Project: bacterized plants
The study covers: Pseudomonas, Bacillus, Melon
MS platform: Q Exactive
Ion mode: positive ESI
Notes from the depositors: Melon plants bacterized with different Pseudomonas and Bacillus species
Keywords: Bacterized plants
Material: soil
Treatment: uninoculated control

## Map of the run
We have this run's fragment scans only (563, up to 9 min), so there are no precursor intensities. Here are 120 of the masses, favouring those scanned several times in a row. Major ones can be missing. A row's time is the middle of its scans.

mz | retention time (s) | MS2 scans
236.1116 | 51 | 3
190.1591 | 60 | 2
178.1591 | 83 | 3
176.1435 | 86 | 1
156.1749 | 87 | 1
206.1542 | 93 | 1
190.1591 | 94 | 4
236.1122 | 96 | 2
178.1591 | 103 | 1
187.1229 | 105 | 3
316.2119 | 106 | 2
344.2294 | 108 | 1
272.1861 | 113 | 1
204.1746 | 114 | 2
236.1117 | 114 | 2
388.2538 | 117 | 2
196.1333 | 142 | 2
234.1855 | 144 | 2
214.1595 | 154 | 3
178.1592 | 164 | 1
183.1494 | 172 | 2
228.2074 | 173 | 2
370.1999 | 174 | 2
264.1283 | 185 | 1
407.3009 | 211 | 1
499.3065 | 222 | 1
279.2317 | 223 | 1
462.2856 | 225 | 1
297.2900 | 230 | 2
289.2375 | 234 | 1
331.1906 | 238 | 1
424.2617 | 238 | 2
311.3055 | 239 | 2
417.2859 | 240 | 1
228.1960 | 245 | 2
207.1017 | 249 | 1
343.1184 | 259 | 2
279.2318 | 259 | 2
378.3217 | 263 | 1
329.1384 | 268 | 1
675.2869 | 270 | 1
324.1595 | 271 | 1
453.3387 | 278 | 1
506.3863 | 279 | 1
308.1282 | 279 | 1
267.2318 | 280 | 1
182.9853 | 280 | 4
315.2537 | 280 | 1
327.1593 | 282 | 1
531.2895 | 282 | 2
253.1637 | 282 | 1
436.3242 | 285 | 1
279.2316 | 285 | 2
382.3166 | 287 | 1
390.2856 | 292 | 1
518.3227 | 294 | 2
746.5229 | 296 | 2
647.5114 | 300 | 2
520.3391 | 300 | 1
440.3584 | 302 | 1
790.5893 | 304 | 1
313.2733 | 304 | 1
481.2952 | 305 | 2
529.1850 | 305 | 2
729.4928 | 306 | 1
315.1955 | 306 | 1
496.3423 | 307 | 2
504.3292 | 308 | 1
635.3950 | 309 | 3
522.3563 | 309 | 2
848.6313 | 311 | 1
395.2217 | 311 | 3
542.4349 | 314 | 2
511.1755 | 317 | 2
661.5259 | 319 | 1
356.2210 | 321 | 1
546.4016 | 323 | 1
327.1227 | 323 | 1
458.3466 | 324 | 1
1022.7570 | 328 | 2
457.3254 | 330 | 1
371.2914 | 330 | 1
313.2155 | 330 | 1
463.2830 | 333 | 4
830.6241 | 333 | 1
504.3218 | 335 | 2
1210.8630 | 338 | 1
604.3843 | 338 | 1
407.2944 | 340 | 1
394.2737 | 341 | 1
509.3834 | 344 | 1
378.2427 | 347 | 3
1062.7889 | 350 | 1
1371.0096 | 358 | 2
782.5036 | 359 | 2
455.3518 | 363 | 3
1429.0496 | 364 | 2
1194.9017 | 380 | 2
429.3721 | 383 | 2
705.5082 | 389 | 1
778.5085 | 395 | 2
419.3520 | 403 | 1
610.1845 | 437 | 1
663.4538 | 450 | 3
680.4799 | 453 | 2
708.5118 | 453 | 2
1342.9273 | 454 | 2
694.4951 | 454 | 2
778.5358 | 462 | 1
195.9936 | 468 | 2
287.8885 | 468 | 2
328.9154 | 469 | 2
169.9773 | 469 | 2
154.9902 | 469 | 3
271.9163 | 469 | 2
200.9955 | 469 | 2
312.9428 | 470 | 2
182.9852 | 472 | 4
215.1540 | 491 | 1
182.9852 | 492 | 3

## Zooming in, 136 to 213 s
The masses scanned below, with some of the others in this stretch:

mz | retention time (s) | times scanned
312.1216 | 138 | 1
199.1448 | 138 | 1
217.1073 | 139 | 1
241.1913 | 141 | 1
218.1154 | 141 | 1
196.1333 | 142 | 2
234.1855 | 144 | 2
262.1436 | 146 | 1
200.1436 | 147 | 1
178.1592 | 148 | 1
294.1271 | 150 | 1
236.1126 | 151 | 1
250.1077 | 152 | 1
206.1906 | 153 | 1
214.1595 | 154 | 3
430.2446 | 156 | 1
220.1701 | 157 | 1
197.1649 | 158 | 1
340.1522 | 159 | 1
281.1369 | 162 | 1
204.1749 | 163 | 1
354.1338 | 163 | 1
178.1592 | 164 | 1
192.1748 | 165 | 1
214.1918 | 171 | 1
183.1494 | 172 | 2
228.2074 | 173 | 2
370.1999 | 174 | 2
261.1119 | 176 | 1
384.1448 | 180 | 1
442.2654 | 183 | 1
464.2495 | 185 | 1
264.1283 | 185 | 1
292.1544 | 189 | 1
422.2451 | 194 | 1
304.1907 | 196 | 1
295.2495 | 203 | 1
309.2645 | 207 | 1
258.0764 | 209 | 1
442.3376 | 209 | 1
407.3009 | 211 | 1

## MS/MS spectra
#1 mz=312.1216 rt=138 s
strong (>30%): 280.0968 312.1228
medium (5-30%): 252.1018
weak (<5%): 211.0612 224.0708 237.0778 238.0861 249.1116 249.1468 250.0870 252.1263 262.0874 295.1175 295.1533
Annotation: Tentative formulas, best first: C18H18NO4+ 0.31.

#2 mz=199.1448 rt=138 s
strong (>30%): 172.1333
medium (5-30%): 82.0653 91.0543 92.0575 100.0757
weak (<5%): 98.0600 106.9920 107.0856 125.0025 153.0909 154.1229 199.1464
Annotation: Composition C10H19N2O2+; not identified further. A better scan would help confirm this.
Assigned peaks: 199.1464 precursor | 172.1333 C9H18NO2+ loss of HCN | 154.1229 C9H16NO+ loss of CH3NO | 153.0909 C9H13O2+ loss of CH6N2 | 107.0856 C8H11+ loss of C2H8N2O2 | 100.0757 C5H10NO+ loss of C5H9NO | 98.0600 C5H8NO+ loss of C5H11NO | 91.0543 C7H7+ | 82.0653 C5H8N+ loss of C5H11NO2

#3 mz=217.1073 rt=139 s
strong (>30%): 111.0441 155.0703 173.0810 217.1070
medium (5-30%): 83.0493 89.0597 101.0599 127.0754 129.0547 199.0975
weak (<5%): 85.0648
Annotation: [M+H]+ of C10H16O5; best candidate, uncertain: Lactone G (AA-DEG), O=C1CCCCC(=O)OCCOCCO1.
Structure candidates for C10H16O5 [M+H]+, most likely first: Lactone G (AA-DEG), O=C1CCCCC(=O)OCCOCCO1 (0.62) | something else (0.38)
Assigned peaks: 217.1070 precursor | 199.0975 C10H15O4+ loss of H2O | 173.0810 C8H13O4+ loss of C2H4O | 155.0703 C8H11O3+ loss of C2H6O2 | 129.0547 C6H9O3+ loss of C4H8O2 | 127.0754 C7H11O2+ loss of C3H6O3 | 111.0441 C6H7O2+ loss of C4H10O3 | 101.0599 C5H9O2+ loss of C5H8O3 | 89.0597 C4H9O2+ loss of C6H8O3 | 83.0493 C5H7O+ loss of C5H10O4

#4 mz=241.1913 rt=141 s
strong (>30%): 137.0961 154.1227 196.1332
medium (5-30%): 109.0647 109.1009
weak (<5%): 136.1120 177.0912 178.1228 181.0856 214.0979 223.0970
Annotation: Ion C13H25N2O2+, likely [M+H]+ of C13H24N2O2; structure open.
Assigned peaks: 196.1332 C11H18NO2+ loss of C2H7N | 178.1228 C11H16NO+ | 154.1227 C9H16NO+ loss of C4H9NO | 137.0961 C9H13O+ loss of C4H12N2O | 136.1120 C9H14N+ loss of C4H11NO2 | 109.1009 C8H13+ loss of C5H12N2O2 | 109.0647 C7H9O+ loss of C6H16N2O

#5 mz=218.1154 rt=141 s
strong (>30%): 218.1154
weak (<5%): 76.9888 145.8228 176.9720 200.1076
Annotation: Composition C11H17NNaO2+; not identified further. Another ion of the same compound would help confirm this.

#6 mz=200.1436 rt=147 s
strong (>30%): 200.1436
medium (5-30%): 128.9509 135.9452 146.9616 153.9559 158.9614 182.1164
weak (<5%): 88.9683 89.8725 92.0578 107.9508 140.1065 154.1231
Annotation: Likely inorganic or metal-containing ion.

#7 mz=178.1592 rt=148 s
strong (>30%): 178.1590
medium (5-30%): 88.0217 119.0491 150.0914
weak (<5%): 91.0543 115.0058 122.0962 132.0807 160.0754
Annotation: Tentative composition C12H20N+.

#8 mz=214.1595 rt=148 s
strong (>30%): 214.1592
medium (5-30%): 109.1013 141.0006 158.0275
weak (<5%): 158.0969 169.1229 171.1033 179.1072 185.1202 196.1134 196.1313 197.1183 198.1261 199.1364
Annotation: Losses from the precursor: C4H8 to 158.0969. By mass alone: 158.0969 C11H12N+, 109.1013 C8H13+.

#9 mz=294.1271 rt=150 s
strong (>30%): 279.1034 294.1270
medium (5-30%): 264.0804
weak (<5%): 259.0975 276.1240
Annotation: Tentative formulas, best first: C22H16N+ 0.68.

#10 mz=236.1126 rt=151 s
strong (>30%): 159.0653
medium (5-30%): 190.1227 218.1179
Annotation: Likely triacetin, CC(=O)OCC(COC(C)=O)OC(C)=O or a close isomer (C9H14O6, [M+NH4]+).
Structure candidates for C9H14O6 [M+NH4]+, most likely first: triacetin, CC(=O)OCC(COC(C)=O)OC(C)=O (0.41) | 1,1-diacetyloxypropan-2-yl acetate, CC(=O)OC(C)C(OC(C)=O)OC(C)=O (0.04) | something else (0.55)
Assigned peaks: 159.0653 C7H11O4+ loss of C2H7NO2

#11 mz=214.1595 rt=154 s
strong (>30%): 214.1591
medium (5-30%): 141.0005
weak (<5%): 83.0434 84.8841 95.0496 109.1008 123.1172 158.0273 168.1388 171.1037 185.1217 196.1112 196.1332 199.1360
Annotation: By mass alone: 109.1008 C8H13+.

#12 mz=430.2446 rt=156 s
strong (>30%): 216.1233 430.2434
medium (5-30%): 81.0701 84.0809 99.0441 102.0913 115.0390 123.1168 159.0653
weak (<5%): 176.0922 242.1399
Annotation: [M+H]+ of C21H35NO8, probably COC(=O)CCC(=O)OCCN1C(C)(C)CC(OC(=O)CCC(=O)OC)CC1(C)C. Class: Carboxylic acids and derivatives.
Structure candidates for C21H35NO8 [M+H]+, most likely first: COC(=O)CCC(=O)OCCN1C(C)(C)CC(OC(=O)CCC(=O)OC)CC1(C)C (0.78) | something else (0.22)
Assigned peaks: 430.2434 precursor | 242.1399 C12H20NO4+ loss of C9H16O4 | 216.1233 C10H18NO4+ | 159.0653 C7H11O4+ from *CCOC(=O)CCC(=O)OC | 123.1168 C9H15+ | 115.0390 C5H7O3+ from *C(=O)CCC(=O)OC | 102.0913 C5H12NO+ | 99.0441 C5H7O2+ | 84.0809 C5H10N+ tetrahydropyridinium (piperidine type) | 81.0701 C6H9+

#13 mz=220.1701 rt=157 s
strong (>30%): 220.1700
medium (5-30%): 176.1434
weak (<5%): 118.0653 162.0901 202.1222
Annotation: Ion C14H22NO+, likely [M+H]+ of C14H21NO; structure open.
Assigned peaks: 220.1700 precursor | 176.1434 C12H18N+ loss of C2H4O | 118.0653 C8H8N+ loss of C6H14O

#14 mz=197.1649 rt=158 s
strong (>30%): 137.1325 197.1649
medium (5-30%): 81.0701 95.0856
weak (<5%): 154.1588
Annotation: Ion C11H21N2O+, likely [M+H]+ of C11H20N2O; structure open.
Structure candidates for C11H20N2O [M+H]+, most likely first: (1,7,7-trimethyl-2-bicyclo[2.2.1]heptanyl)urea, CC1(C)C2CCC1(C)C(NC(N)=O)C2 (0.17) | (1,3,3-trimethyl-2-bicyclo[2.2.1]heptanyl)urea, CC12CCC(C1)C(C)(C)C2NC(N)=O (0.16) | (5-isocyanato-1,3,3-trimethylcyclohexyl)methanamine, CC1(C)CC(N=C=O)CC(C)(CN)C1 (0.03) | something else (0.64)
Assigned peaks: 197.1649 precursor | 137.1325 C10H17+ loss of CH4N2O | 95.0856 C7H11+ loss of C4H10N2O | 81.0701 C6H9+ loss of C5H12N2O

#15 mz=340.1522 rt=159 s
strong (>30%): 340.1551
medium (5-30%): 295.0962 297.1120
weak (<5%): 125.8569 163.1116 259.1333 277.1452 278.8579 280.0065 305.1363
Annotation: Tentative composition C20H22NO4+. A better scan would help confirm this.
Assigned peaks: 340.1551 precursor | 297.1120 C18H17O4+ loss of C2H5N | 295.0962 C18H15O4+ loss of C2H7N | 259.1333 C16H19O3+ loss of C4H3NO | 163.1116 C11H15O+ loss of C9H7NO3

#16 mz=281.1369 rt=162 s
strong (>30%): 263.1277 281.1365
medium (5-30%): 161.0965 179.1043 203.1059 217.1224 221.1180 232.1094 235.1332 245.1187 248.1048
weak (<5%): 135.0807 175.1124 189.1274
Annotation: Tentative formulas, best first: C15H21O5+ 0.90. The first would be C15H20O5 as [M+H]+. If C15H21O5+: fragments: 263.1277 C15H19O4+, 235.1332 C14H19O3+, 221.1180 C13H17O3+, 217.1224 C14H17O2+, 203.1059 C13H15O2+, 189.1274 C13H17O+, 175.1124 C12H15O+, 161.0965 C11H13O+, 135.0807 C9H11O+. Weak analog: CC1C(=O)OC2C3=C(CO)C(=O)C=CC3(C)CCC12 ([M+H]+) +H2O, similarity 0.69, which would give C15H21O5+.

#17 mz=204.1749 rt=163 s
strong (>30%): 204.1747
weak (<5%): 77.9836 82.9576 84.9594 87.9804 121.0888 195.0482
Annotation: Tentative composition C14H22N+.

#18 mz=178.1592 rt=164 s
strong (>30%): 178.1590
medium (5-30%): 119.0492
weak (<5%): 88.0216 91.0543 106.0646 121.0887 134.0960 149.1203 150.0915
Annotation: Tentative composition C12H20N+.

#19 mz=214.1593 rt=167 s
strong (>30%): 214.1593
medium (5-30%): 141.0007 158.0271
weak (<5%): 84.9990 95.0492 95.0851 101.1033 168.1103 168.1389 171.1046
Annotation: By mass alone: 95.0851 C7H11+.

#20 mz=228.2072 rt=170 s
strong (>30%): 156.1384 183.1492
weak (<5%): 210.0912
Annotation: Tentative composition C12H26N3O+.
Assigned peaks: 183.1492 C10H19N2O+ loss of C2H7N | 156.1384 C9H18NO+ loss of C3H8N2

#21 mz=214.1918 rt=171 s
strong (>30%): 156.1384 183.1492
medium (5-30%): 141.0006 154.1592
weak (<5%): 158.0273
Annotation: Tentative composition C11H24N3O+.
Assigned peaks: 183.1492 C10H19N2O+ loss of CH5N | 156.1384 C9H18NO+ loss of C2H6N2 | 154.1592 C10H20N+ loss of CH4N2O

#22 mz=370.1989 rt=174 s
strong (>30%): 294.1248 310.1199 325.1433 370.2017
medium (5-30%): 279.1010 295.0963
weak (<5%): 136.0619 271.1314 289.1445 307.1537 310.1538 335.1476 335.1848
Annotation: Ion C22H28NO4+, likely [M]+ of C22H28NO4; structure open.
Structure candidates, most likely first: COc1cc2ccc3c(CCN(C)C)cc(OC)c(OC)c3c2cc1OC as [M+H]+ (0.18) | N-Methylglaucine, COc1cc2c(cc1OC)-c1c(OC)c(OC)cc3c1C(C2)[N+](C)(C)CC3 as [M]+ (0.16) | O,O'-Dimethylmagnoflorine, COc1ccc2c(c1OC)-c1c(OC)c(OC)cc3c1C(C2)[N+](C)(C)CC3 as [M]+ (0.13) | something else (0.53)
Assigned peaks: 370.2017 precursor | 325.1433 C20H21O4+ loss of C2H7N | 310.1199 C19H18O4+• | 294.1248 C19H18O3+• | 289.1445 C17H21O4+ loss of C5H7N

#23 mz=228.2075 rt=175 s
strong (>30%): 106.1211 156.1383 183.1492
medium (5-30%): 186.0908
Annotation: Tentative composition C12H26N3O+. A better scan would help confirm this.
Assigned peaks: 183.1492 C10H19N2O+ loss of C2H7N | 156.1383 C9H18NO+ loss of C3H8N2

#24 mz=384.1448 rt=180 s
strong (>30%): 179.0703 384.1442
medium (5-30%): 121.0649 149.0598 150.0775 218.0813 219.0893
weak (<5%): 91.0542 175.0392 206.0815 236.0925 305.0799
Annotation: [M+H]+ of C21H21NO6; best candidate, uncertain: Coulteropine, COc1c2c(cc3c1C(=O)Cc1ccc4c(c1CN(C)CC3)OCO4)OCO2.
Structure candidates for C21H21NO6 [M+H]+, most likely first: Coulteropine, COc1c2c(cc3c1C(=O)Cc1ccc4c(c1CN(C)CC3)OCO4)OCO2 (0.64) | something else (0.36)
Assigned peaks: 384.1442 precursor | 218.0813 C12H12NO3+ loss of C9H10O3 | 206.0815 C11H12NO3+ loss of C10H10O3 | 179.0703 C10H11O3+ | 149.0598 C9H9O2+ | 121.0649 C8H9O+

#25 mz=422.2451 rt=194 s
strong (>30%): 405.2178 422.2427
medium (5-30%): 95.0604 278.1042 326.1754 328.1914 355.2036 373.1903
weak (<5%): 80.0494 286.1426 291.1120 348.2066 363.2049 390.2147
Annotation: Tentative composition C25H32N3O3+. A better scan would help confirm this.
Assigned peaks: 422.2427 precursor | 405.2178 C25H29N2O3+ loss of NH3 | 373.1903 C24H25N2O2+ | 363.2049 C23H27N2O2+ loss of C2H5NO | 348.2066 C22H26N3O+ loss of C3H6O2 | 328.1914 C20H26NO3+ loss of C5H6N2 | 326.1754 C20H24NO3+ loss of C5H8N2 | 291.1120 C18H15N2O2+ loss of C7H17NO | 286.1426 C17H20NO3+ loss of C8H12N2 | 278.1042 C17H14N2O2+• | 95.0604 C5H7N2+ | 80.0494 C5H6N+

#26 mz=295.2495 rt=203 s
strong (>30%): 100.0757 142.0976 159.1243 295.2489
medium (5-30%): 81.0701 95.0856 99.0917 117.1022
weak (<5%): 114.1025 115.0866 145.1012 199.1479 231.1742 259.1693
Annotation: Ion C16H31N4O+, likely [M+H]+ of C16H30N4O; structure open.
Structure candidates for C16H30N4O [M+H]+, most likely first: CC(C)=CCCC(C)=CCN(CCCCNC=O)C(=N)N (in silico) (0.17) | something else (0.83)
Assigned peaks: 295.2489 precursor | 159.1243 C6H15N4O+ loss of C10H16 | 142.0976 C6H12N3O+ loss of C10H19N | 117.1022 C5H13N2O+ loss of C11H18N2 | 115.0866 C5H11N2O+ loss of C11H20N2 | 114.1025 C5H12N3+ loss of C11H19NO | 100.0757 C5H10NO+ loss of C11H21N3 | 99.0917 C5H11N2+ loss of C11H20N2O | 95.0856 C7H11+ | 81.0701 C6H9+

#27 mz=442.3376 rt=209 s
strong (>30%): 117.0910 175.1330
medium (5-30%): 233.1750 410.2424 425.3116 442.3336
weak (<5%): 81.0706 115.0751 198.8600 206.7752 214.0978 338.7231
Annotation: [M+NH4]+ of C21H44O8, probably PPG (7), CC(O)COC(C)COC(C)COC(C)COC(C)COC(C)COC(C)CO. Class: Organooxygen compounds.
Structure candidates for C21H44O8 [M+NH4]+, most likely first: PPG (7), CC(O)COC(C)COC(C)COC(C)COC(C)COC(C)COC(C)CO (0.74) | CC(O)COCC(C)OCC(C)OCC(C)OCC(C)OCC(C)OCC(C)O (0.04) | something else (0.22)
Assigned peaks: 442.3336 precursor | 425.3116 C21H45O8+ loss of NH3 | 233.1750 C12H25O4+ | 175.1330 C9H19O3+ | 117.0910 C6H13O2+ | 115.0751 C6H11O2+ | 81.0706 C6H9+

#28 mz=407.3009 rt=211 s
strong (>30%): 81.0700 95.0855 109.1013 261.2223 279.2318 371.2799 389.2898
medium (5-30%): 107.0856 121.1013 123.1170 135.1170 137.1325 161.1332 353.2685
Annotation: Tentatively the lipid MG 18:0;O3 (C21H42O7, [M+H]+).
Assigned peaks: 389.2898 C21H41O6+ loss of H2O | 371.2799 C21H39O5+ loss of 2 H2O | 353.2685 C21H37O4+ loss of 3 H2O | 279.2318 C18H31O2+ | 261.2223 C18H29O+ | 161.1332 C12H17+ | 137.1325 C10H17+ | 135.1170 C10H15+ | 123.1170 C9H15+ | 121.1013 C9H13+ | 109.1013 C8H13+ | 107.0856 C8H11+ | 95.0855 C7H11+ | 81.0700 C6H9+

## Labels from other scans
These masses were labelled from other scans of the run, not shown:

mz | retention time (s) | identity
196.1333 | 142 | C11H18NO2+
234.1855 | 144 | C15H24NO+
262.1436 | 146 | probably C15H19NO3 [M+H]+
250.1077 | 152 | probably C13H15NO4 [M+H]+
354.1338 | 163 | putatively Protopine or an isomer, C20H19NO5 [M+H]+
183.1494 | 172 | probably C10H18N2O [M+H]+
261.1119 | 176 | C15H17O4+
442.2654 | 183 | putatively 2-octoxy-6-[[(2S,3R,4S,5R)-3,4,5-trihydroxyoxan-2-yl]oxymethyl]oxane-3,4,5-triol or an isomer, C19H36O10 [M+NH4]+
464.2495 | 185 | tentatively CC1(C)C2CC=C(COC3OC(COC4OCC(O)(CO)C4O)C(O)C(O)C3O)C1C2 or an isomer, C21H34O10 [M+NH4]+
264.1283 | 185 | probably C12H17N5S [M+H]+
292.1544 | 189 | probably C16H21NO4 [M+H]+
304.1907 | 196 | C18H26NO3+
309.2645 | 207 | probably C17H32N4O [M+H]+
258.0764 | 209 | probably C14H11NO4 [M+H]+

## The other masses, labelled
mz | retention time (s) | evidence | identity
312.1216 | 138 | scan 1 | not assigned
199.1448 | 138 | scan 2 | probably C10H19N2O2+
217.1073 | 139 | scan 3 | tentatively Lactone G (AA-DEG), C10H16O5 [M+H]+, usually a lab contaminant
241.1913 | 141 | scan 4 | probably C13H24N2O2 [M+H]+
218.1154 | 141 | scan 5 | probably C11H17NNaO2+
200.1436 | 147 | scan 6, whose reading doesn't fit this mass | not assigned
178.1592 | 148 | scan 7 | tentatively C12H20N+
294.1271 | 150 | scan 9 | not assigned
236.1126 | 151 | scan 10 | likely triacetin or an isomer, C9H14O6 [M+NH4]+
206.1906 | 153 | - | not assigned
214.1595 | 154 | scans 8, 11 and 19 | not assigned
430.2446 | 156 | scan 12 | likely COC(=O)CCC(=O)OCCN1C(C)(C)CC(OC(=O)CCC(=O)OC)CC1(C)C, C21H35NO8 [M+H]+, usually a lab contaminant
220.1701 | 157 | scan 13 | probably C14H21NO [M+H]+
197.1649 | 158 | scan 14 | probably C11H20N2O [M+H]+
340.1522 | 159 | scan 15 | tentatively C20H22NO4+
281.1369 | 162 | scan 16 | not assigned
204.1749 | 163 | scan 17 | tentatively C14H22N+
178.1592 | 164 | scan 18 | tentatively C12H20N+
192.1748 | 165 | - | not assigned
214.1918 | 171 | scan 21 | tentatively C11H24N3O+
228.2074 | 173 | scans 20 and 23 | tentatively C12H26N3O+
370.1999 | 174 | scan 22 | probably C22H28NO4 [M]+
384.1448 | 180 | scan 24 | tentatively Coulteropine, C21H21NO6 [M+H]+
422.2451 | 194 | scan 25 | tentatively C25H32N3O3+
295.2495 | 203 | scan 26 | probably C16H30N4O [M+H]+
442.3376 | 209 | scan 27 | likely PPG (7), C21H44O8 [M+NH4]+, usually a lab contaminant
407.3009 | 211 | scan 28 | tentatively MG 18:0;O3, C21H42O7 [M+H]+